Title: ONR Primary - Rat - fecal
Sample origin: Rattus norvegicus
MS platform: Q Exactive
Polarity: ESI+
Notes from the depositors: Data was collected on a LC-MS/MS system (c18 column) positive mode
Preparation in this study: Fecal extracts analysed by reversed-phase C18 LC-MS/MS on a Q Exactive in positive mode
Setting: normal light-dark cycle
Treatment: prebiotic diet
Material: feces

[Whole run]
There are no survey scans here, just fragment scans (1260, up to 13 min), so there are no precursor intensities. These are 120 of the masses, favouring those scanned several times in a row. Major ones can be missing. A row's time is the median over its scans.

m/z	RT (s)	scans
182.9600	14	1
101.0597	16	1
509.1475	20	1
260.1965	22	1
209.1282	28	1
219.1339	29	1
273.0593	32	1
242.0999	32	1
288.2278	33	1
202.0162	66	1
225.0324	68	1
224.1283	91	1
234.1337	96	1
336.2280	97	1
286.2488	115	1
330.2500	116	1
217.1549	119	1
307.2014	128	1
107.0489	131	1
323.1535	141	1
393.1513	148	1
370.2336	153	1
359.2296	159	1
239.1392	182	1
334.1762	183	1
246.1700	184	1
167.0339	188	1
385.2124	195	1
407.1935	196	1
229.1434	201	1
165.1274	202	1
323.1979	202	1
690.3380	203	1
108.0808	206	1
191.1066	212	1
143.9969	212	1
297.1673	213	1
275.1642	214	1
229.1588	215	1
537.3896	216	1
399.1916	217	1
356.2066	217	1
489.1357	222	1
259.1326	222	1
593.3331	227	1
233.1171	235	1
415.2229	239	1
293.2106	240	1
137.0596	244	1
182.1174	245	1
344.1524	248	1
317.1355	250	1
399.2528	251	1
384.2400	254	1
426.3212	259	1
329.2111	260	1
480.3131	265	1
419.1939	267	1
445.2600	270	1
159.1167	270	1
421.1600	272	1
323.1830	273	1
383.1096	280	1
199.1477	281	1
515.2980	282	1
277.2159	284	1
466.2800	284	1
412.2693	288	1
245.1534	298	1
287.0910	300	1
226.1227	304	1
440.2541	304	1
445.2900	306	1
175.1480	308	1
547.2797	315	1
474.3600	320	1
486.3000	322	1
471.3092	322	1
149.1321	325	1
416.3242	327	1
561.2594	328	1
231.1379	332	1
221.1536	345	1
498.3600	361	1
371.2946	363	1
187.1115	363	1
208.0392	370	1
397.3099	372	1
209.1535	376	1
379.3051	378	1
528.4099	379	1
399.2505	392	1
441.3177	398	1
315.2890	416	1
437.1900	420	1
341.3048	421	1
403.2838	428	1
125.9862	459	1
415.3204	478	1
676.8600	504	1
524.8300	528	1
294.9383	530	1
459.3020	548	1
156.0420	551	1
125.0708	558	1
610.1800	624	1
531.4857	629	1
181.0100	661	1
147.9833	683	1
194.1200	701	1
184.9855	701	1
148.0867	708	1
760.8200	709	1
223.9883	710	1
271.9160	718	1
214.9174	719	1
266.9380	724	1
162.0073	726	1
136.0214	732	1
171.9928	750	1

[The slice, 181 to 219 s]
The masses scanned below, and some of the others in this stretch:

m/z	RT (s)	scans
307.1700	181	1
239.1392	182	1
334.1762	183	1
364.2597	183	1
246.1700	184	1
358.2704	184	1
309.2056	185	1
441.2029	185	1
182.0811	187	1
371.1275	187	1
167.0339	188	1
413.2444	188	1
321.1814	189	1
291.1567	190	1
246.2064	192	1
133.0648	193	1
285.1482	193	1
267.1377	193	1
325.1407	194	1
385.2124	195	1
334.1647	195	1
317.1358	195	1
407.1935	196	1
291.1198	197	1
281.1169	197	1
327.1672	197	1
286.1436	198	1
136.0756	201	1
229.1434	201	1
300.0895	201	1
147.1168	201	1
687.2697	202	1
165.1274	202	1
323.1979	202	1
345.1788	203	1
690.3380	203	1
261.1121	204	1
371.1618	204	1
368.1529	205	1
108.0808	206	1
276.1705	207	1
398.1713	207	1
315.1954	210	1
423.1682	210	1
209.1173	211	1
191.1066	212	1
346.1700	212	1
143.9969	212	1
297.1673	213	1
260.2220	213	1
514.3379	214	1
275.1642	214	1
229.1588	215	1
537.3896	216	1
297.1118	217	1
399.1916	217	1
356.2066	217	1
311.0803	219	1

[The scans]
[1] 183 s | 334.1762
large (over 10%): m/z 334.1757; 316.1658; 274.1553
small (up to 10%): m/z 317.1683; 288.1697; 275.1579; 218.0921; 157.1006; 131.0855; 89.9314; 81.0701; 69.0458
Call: C17H24N3O4+; most likely C17H23N3O4 as [M+H]+. No structure assigned.
Peak assignments: 274.1553 = C15H20N3O2+ loss of C2H4O2 | 316.1658 = C17H22N3O3+ loss of H2O | 334.1757 = C17H24N3O4+ precursor

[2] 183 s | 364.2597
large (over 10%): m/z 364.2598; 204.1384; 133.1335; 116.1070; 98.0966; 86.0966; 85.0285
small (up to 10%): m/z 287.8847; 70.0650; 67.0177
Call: C20H34N3O3+; most likely C20H33N3O3 as [M+H]+. No structure assigned.
Peak assignments: 85.0285 = C4H5O2+ | 86.0966 = C5H12N+ | 98.0966 = C6H12N+ | 116.1070 = C6H14NO+ | 133.1335 = C6H17N2O+ | 204.1384 = C13H18NO+ | 364.2598 = C20H34N3O3+ precursor

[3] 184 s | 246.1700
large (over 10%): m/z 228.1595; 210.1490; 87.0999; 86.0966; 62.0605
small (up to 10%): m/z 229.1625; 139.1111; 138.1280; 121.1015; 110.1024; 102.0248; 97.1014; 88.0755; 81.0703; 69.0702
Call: Composition C12H24NO4+; not identified further.
Peak assignments: 62.0605 = C2H8NO+ | 69.0702 = C5H9+ | 81.0703 = C6H9+ | 86.0966 = C5H12N+ | 138.1280 = C9H16N+ | 210.1490 = C12H20NO2+ loss of 2 H2O | 228.1595 = C12H22NO3+ loss of H2O

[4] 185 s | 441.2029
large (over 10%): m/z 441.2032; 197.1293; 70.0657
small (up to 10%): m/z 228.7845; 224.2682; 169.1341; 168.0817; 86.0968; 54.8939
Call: Likely Diferuloyl putrescine, COc1cc(C=CC(=O)NCCCCNC(=O)C=Cc2ccc(O)c(OC)c2)ccc1O (C24H28N2O6, [M+H]+). This scan alone may not settle the call.
Chance of each structure for C24H28N2O6 [M+H]+: Diferuloyl putrescine, COc1cc(C=CC(=O)NCCCCNC(=O)C=Cc2ccc(O)c(OC)c2)ccc1O 74% | none of these 26%
Peak assignments: 70.0657 = C4H8N+ | 86.0968 = C5H12N+ | 168.0817 = C12H10N+ | 169.1341 = C9H17N2O+ | 197.1293 = C10H17N2O2+ | 441.2032 = C24H29N2O6+ precursor

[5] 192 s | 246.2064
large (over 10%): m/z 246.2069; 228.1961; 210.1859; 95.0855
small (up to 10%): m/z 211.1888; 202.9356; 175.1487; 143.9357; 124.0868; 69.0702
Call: C13H28NO3+; most likely C13H27NO3 as [M+H]+. No structure assigned.
Peak assignments: 69.0702 = C5H9+ | 95.0855 = C7H11+ | 175.1487 = C13H19+ | 210.1859 = C13H24NO+ loss of 2 H2O | 228.1961 = C13H26NO2+ loss of H2O | 246.2069 = C13H28NO3+ precursor

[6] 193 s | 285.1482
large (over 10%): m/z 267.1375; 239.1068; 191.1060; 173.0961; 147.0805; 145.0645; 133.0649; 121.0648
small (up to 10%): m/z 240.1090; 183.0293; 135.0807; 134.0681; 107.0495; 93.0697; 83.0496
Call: Composition C18H21O3+; not identified further.
Peak assignments: 93.0697 = C7H9+ | 107.0495 = C7H7O+ | 121.0648 = C8H9O+ | 133.0649 = C9H9O+ | 135.0807 = C9H11O+ | 145.0645 = C10H9O+ | 147.0805 = C10H11O+ | 173.0961 = C12H13O+ | 191.1060 = C12H15O2+ loss of C6H6O | 239.1068 = C16H15O2+ loss of C2H6O | 267.1375 = C18H19O2+ loss of H2O

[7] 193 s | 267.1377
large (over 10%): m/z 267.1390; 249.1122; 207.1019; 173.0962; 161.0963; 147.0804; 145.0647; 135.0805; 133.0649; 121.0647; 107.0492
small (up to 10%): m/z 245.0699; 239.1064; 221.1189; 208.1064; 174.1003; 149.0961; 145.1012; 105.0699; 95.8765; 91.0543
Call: Composition C18H19O2+; not identified further.
Chance of each structure for C18H18O2 [M+H]+: C=CCc1ccc2c(c1)C(C)C(c1ccc(O)cc1)O2 23% | Dienestrol, CC=C(C(=CC)c1ccc(O)cc1)c1ccc(O)cc1 3% | none of these 74%
Peak assignments: 105.0699 = C8H9+ | 107.0492 = C7H7O+ | 121.0647 = C8H9O+ | 133.0649 = C9H9O+ | 135.0805 = C9H11O+ | 145.0647 = C10H9O+ | 147.0804 = C10H11O+ | 161.0963 = C11H13O+ | 173.0962 = C12H13O+ loss of C6H6O | 239.1064 = C16H15O2+ loss of C2H4 | 267.1390 = C18H19O2+ precursor

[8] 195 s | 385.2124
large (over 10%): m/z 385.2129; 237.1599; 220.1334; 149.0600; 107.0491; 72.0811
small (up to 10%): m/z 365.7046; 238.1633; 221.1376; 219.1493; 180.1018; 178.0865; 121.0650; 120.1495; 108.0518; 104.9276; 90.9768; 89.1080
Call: Composition C22H29N2O4+; not identified further.
Peak assignments: 72.0811 = C4H10N+ | 107.0491 = C7H7O+ | 149.0600 = C9H9O2+ | 180.1018 = C10H14NO2+ | 219.1493 = C13H19N2O+ | 220.1334 = C13H18NO2+ | 237.1599 = C13H21N2O2+ | 385.2129 = C22H29N2O4+ precursor

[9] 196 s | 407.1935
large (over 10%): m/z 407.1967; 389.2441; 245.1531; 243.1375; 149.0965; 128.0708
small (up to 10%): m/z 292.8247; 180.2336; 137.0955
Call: C22H28N2NaO4+; most likely C22H28N2O4 as [M+Na]+. No structure assigned. Another ion of the same compound would help confirm this.
Peak assignments: 128.0708 = C6H10NO2+ | 137.0955 = C9H13O+ | 149.0965 = C10H13O+ | 243.1375 = C16H19O2+ | 245.1531 = C16H21O2+ | 407.1967 = C22H28N2NaO4+ precursor

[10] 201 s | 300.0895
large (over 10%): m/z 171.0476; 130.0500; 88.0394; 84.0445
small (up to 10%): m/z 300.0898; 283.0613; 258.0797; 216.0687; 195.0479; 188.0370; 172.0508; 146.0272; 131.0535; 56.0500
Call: Level 4: C13H18NO5S+.
Peak assignments: 84.0445 = C4H6NO+ | 88.0394 = C3H6NO2+ | 130.0500 = C5H8NO3+ | 171.0476 = C8H11O2S+ | 188.0370 = C7H10NO3S+ | 258.0797 = C11H16NO4S+ loss of C2H2O | 300.0898 = C13H18NO5S+ precursor

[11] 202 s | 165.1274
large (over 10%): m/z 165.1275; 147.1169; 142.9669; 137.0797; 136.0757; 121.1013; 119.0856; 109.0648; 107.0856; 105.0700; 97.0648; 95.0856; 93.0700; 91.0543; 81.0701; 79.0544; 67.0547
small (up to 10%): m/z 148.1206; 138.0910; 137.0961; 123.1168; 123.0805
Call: Composition C11H17O+; not identified further. Class: Organooxygen compounds. Possibly formed in the source.
Peak assignments: 67.0547 = C5H7+ loss of C6H10O | 79.0544 = C6H7+ loss of C5H10O | 81.0701 = C6H9+ loss of C5H8O | 91.0543 = C7H7+ loss of C4H10O | 93.0700 = C7H9+ loss of C4H8O | 95.0856 = C7H11+ loss of C4H6O | 97.0648 = C6H9O+ loss of C5H8 | 105.0700 = C8H9+ loss of C3H8O | 107.0856 = C8H11+ loss of C3H6O | 109.0648 = C7H9O+ loss of C4H8 | 119.0856 = C9H11+ loss of C2H6O | 121.1013 = C9H13+ loss of C2H4O | 123.0805 = C8H11O+ loss of C3H6 | 123.1168 = C9H15+ loss of C2H2O | 137.0961 = C9H13O+ loss of C2H4 | 147.1169 = C11H15+ loss of H2O | 165.1275 = C11H17O+ precursor

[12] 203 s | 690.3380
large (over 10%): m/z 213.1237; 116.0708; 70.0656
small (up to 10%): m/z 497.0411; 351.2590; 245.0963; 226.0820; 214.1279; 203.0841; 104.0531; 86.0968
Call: Composition C30H52N5O11S+; not identified further.
Peak assignments: 70.0656 = C4H8N+ | 116.0708 = C5H10NO2+ | 213.1237 = C10H17N2O3+

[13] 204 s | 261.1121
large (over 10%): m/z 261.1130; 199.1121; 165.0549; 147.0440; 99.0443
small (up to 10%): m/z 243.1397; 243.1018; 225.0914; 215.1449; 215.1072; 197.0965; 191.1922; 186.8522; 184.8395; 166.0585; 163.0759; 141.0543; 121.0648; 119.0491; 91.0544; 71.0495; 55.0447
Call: Composition C15H17O4+; not identified further.
Peak assignments: 99.0443 = C5H7O2+ | 147.0440 = C9H7O2+ | 163.0759 = C10H11O2+ loss of C5H6O2 | 165.0549 = C9H9O3+ loss of C6H8O | 197.0965 = C14H13O+ loss of CH2O2 + H2O | 199.1121 = C14H15O+ loss of CH2O3 | 225.0914 = C15H13O2+ loss of 2 H2O | 243.1018 = C15H15O3+ loss of H2O | 261.1130 = C15H17O4+ precursor

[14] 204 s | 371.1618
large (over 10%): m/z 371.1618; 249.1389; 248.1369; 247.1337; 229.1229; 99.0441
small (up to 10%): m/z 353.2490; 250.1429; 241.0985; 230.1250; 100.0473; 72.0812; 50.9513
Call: By mass alone: 99.0441 C5H7O2+, 72.0812 C4H10N+. No formula scored well. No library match.

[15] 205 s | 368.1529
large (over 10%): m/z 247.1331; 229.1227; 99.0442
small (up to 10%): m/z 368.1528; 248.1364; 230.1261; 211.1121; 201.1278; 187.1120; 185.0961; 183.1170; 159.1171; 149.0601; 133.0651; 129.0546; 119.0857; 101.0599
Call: Composition C18H26NO5S+; not identified further.
Peak assignments: 99.0442 = C5H7O2+ | 187.1120 = C13H15O+ | 201.1278 = C14H17O+ | 229.1227 = C15H17O2+ | 247.1331 = C15H19O3+ | 368.1528 = C18H26NO5S+ precursor

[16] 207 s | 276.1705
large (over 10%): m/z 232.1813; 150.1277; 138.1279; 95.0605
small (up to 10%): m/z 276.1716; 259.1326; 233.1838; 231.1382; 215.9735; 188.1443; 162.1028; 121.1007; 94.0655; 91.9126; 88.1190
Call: Composition C15H22N3O2+; not identified further.
Chance of each structure for C15H21N3O2 [M+H]+: CCCCCc1cccn1C(Cc1cnc[nH]1)C(=O)O (in silico) 12% | none of these 88%
Peak assignments: 95.0605 = C5H7N2+ | 138.1279 = C9H16N+ | 150.1277 = C10H16N+ | 162.1028 = C9H12N3+ | 232.1813 = C14H22N3+ loss of CO2 | 276.1716 = C15H22N3O2+ precursor

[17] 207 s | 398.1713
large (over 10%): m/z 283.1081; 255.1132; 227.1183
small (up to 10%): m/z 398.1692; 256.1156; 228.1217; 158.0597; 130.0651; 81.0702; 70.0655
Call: C21H24N3O5+; most likely C21H23N3O5 as [M+H]+. No structure assigned. Class: Carboxylic acids and derivatives.
Peak assignments: 70.0655 = C4H8N+ | 227.1183 = C14H15N2O+ | 255.1132 = C15H15N2O2+ | 283.1081 = C16H15N2O3+ | 398.1692 = C21H24N3O5+ precursor

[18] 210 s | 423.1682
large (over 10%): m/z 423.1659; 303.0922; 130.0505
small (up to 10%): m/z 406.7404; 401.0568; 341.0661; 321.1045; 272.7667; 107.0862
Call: By mass alone: 130.0505 C5H8NO3+, 107.0862 C8H11+. No formula scored well. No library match.

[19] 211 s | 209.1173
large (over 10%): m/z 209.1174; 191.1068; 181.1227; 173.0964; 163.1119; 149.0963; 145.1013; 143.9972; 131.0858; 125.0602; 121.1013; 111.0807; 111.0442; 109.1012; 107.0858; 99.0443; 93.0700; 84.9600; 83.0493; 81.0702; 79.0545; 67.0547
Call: Composition C12H17O3+; not identified further.
Peak assignments: 67.0547 = C5H7+ | 79.0545 = C6H7+ | 81.0702 = C6H9+ | 83.0493 = C5H7O+ | 93.0700 = C7H9+ | 99.0443 = C5H7O2+ | 107.0858 = C8H11+ | 109.1012 = C8H13+ | 111.0442 = C6H7O2+ loss of C6H10O | 111.0807 = C7H11O+ loss of C5H6O2 | 121.1013 = C9H13+ loss of C3H4O3 | 125.0602 = C7H9O2+ loss of C5H8O | 131.0858 = C10H11+ loss of C2H6O3 | 145.1013 = C11H13+ loss of CH2O2 + H2O | 149.0963 = C10H13O+ loss of C2H4O2 | 163.1119 = C11H15O+ loss of CH2O2 | 173.0964 = C12H13O+ loss of 2 H2O | 181.1227 = C11H17O2+ loss of CO | 191.1068 = C12H15O2+ loss of H2O | 209.1174 = C12H17O3+ precursor

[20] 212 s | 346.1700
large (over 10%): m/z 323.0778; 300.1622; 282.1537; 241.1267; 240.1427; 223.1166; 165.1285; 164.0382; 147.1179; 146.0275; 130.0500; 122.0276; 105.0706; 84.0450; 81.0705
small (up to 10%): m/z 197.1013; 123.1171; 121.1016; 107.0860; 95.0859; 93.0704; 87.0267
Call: Neutral losses: CH2O2 + H2O to 282.1537. By mass alone: 130.0500 C5H8NO3+, 123.1171 C9H15+, 121.1016 C9H13+, 107.0860 C8H11+, 105.0706 C8H9+, 95.0859 C7H11+, 93.0704 C7H9+, 84.0450 C4H6NO+, 81.0705 C6H9+. Possible markers: 84.0450 (glutamate or glutamine fragment). No formula scored well. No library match.

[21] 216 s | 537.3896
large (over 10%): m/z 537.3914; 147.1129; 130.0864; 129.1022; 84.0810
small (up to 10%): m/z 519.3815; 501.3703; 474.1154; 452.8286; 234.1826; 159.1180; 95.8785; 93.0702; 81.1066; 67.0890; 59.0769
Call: C30H53N2O6+; most likely C30H52N2O6 as [M+H]+. No structure assigned. Class: Steroids and steroid derivatives.
Chance of each structure for C30H52N2O6 [M+H]+: Lys-bMCA, CC(CCC(=O)NC(CCCCN)C(=O)O)C1CCC2C3C(O)C(O)C4CC(O)CCC4(C)C3CCC12C (in silico) 7% | Lys-CA, CC(CCC(=O)NC(CCCCN)C(=O)O)C1CCC2C3C(O)CC4CC(O)CCC4(C)C3CC(O)C12C 5% | none of these 88%
Peak assignments: 84.0810 = C5H10N+ | 93.0702 = C7H9+ | 129.1022 = C6H13N2O+ | 130.0864 = C6H12NO2+ | 147.1129 = C6H15N2O2+ | 501.3703 = C30H49N2O4+ loss of 2 H2O | 519.3815 = C30H51N2O5+ loss of H2O | 537.3914 = C30H53N2O6+ precursor

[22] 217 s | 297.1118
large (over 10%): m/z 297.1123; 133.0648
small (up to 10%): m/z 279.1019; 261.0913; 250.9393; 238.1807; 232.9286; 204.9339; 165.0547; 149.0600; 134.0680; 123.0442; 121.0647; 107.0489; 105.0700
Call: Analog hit: Enterolactone | O=C1OCC(Cc2cccc(O)c2)C1Cc1cccc(O)c1 | [M+H-H2O]+ | delta +15.9949 | +O. Ion formula C18H17O4+. Reads as an extra oxygen (hydroxylated or oxidized form). The formula is firmer than the structure.
Peak assignments: 105.0700 = C8H9+ | 107.0489 = C7H7O+ | 121.0647 = C8H9O+ | 123.0442 = C7H7O2+ | 133.0648 = C9H9O+ | 149.0600 = C9H9O2+ | 165.0547 = C9H9O3+ | 261.0913 = C18H13O2+ loss of 2 H2O | 279.1019 = C18H15O3+ loss of H2O | 297.1123 = C18H17O4+ precursor

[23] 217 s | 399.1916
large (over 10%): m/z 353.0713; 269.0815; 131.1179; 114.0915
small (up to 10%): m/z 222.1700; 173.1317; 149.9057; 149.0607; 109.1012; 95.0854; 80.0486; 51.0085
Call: C22H27N2O5+; most likely C22H26N2O5 as [M+H]+. No structure assigned.
Chance of each structure for C22H26N2O5 [M+H]+: Cc1ccc(C=C2Oc3c(CN4CCN(CCO)CC4)c(O)cc(C)c3C2=O)o1 15% | Cc1coc2c1c(C)cc1oc(=O)c(CC(=O)NCCN3CCOCC3)c(C)c12 4% | none of these 81%
Peak assignments: 80.0486 = C5H6N+ | 95.0854 = C7H11+ | 109.1012 = C8H13+ | 114.0915 = C6H12NO+ | 131.1179 = C6H15N2O+ | 149.0607 = C9H9O2+ | 173.1317 = C13H17+ | 269.0815 = C16H13O4+

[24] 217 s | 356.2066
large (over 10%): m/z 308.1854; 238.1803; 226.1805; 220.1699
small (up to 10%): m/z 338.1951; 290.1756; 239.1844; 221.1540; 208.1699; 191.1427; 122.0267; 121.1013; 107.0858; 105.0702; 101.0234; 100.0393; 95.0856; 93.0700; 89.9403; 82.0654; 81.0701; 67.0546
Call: Best ion formula, uncertain: C18H30NO6+.
Peak assignments: 81.0701 = C6H9+ | 82.0654 = C5H8N+ | 93.0700 = C7H9+ | 191.1427 = C13H19O+ | 208.1699 = C13H22NO+ | 220.1699 = C14H22NO+ | 226.1805 = C13H24NO2+ | 238.1803 = C14H24NO2+ | 308.1854 = C17H26NO4+ loss of CH4O2

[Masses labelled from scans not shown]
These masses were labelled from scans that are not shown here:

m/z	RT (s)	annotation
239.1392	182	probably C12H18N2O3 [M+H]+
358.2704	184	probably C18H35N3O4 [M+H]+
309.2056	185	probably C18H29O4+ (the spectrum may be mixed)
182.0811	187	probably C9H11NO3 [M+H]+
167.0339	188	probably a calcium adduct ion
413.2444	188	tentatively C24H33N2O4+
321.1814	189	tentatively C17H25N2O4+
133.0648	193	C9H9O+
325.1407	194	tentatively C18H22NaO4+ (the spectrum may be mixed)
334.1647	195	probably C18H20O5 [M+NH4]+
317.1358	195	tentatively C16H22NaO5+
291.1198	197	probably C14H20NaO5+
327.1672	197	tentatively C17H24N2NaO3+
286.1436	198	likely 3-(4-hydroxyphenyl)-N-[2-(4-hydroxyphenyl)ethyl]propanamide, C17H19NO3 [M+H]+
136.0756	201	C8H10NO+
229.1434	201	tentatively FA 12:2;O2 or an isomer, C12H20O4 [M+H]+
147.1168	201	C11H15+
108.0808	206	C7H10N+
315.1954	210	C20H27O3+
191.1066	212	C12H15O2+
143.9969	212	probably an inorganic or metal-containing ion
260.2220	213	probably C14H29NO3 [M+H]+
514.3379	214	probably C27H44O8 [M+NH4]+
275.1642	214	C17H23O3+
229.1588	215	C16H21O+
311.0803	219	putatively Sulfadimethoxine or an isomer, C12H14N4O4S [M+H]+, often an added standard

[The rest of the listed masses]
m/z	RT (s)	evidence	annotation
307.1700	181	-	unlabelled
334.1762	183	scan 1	probably C17H23N3O4 [M+H]+
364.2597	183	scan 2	probably C20H33N3O3 [M+H]+
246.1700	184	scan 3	C12H24NO4+
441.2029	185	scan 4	likely Diferuloyl putrescine, C24H28N2O6 [M+H]+
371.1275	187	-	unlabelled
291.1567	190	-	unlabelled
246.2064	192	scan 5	probably C13H27NO3 [M+H]+
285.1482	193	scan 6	C18H21O3+
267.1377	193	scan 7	C18H19O2+
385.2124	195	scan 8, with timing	probably [M+H]+ of the molecule that gives 407.1935 (C22H28N2O4)
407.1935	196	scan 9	probably C22H28N2O4 [M+Na]+
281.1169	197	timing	probably [M+H-2H2O]+ of the molecule that gives 334.1647 (C18H20O5)
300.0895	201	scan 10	C13H18NO5S+
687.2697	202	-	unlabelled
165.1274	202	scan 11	C11H17O+
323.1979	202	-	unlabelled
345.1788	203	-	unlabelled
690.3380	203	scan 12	C30H52N5O11S+
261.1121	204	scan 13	C15H17O4+
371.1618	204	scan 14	unlabelled
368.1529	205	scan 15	C18H26NO5S+
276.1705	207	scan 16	C15H22N3O2+
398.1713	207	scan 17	probably C21H23N3O5 [M+H]+
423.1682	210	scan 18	unlabelled
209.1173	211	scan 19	C12H17O3+
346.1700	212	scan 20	unlabelled
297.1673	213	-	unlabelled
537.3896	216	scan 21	probably C30H52N2O6 [M+H]+
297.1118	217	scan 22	C18H17O4+
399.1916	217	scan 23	probably C22H26N2O5 [M+H]+
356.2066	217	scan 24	tentatively C18H30NO6+

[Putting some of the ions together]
- At 195 s, 2 masses probably come from one molecule, C18H20O5: 334.1647 [M+NH4]+ and 281.1169 [M+H-2H2O]+.
- At 196 s, 2 masses probably come from one molecule, C22H28N2O4: 407.1935 [M+Na]+ and 385.2124 [M+H]+.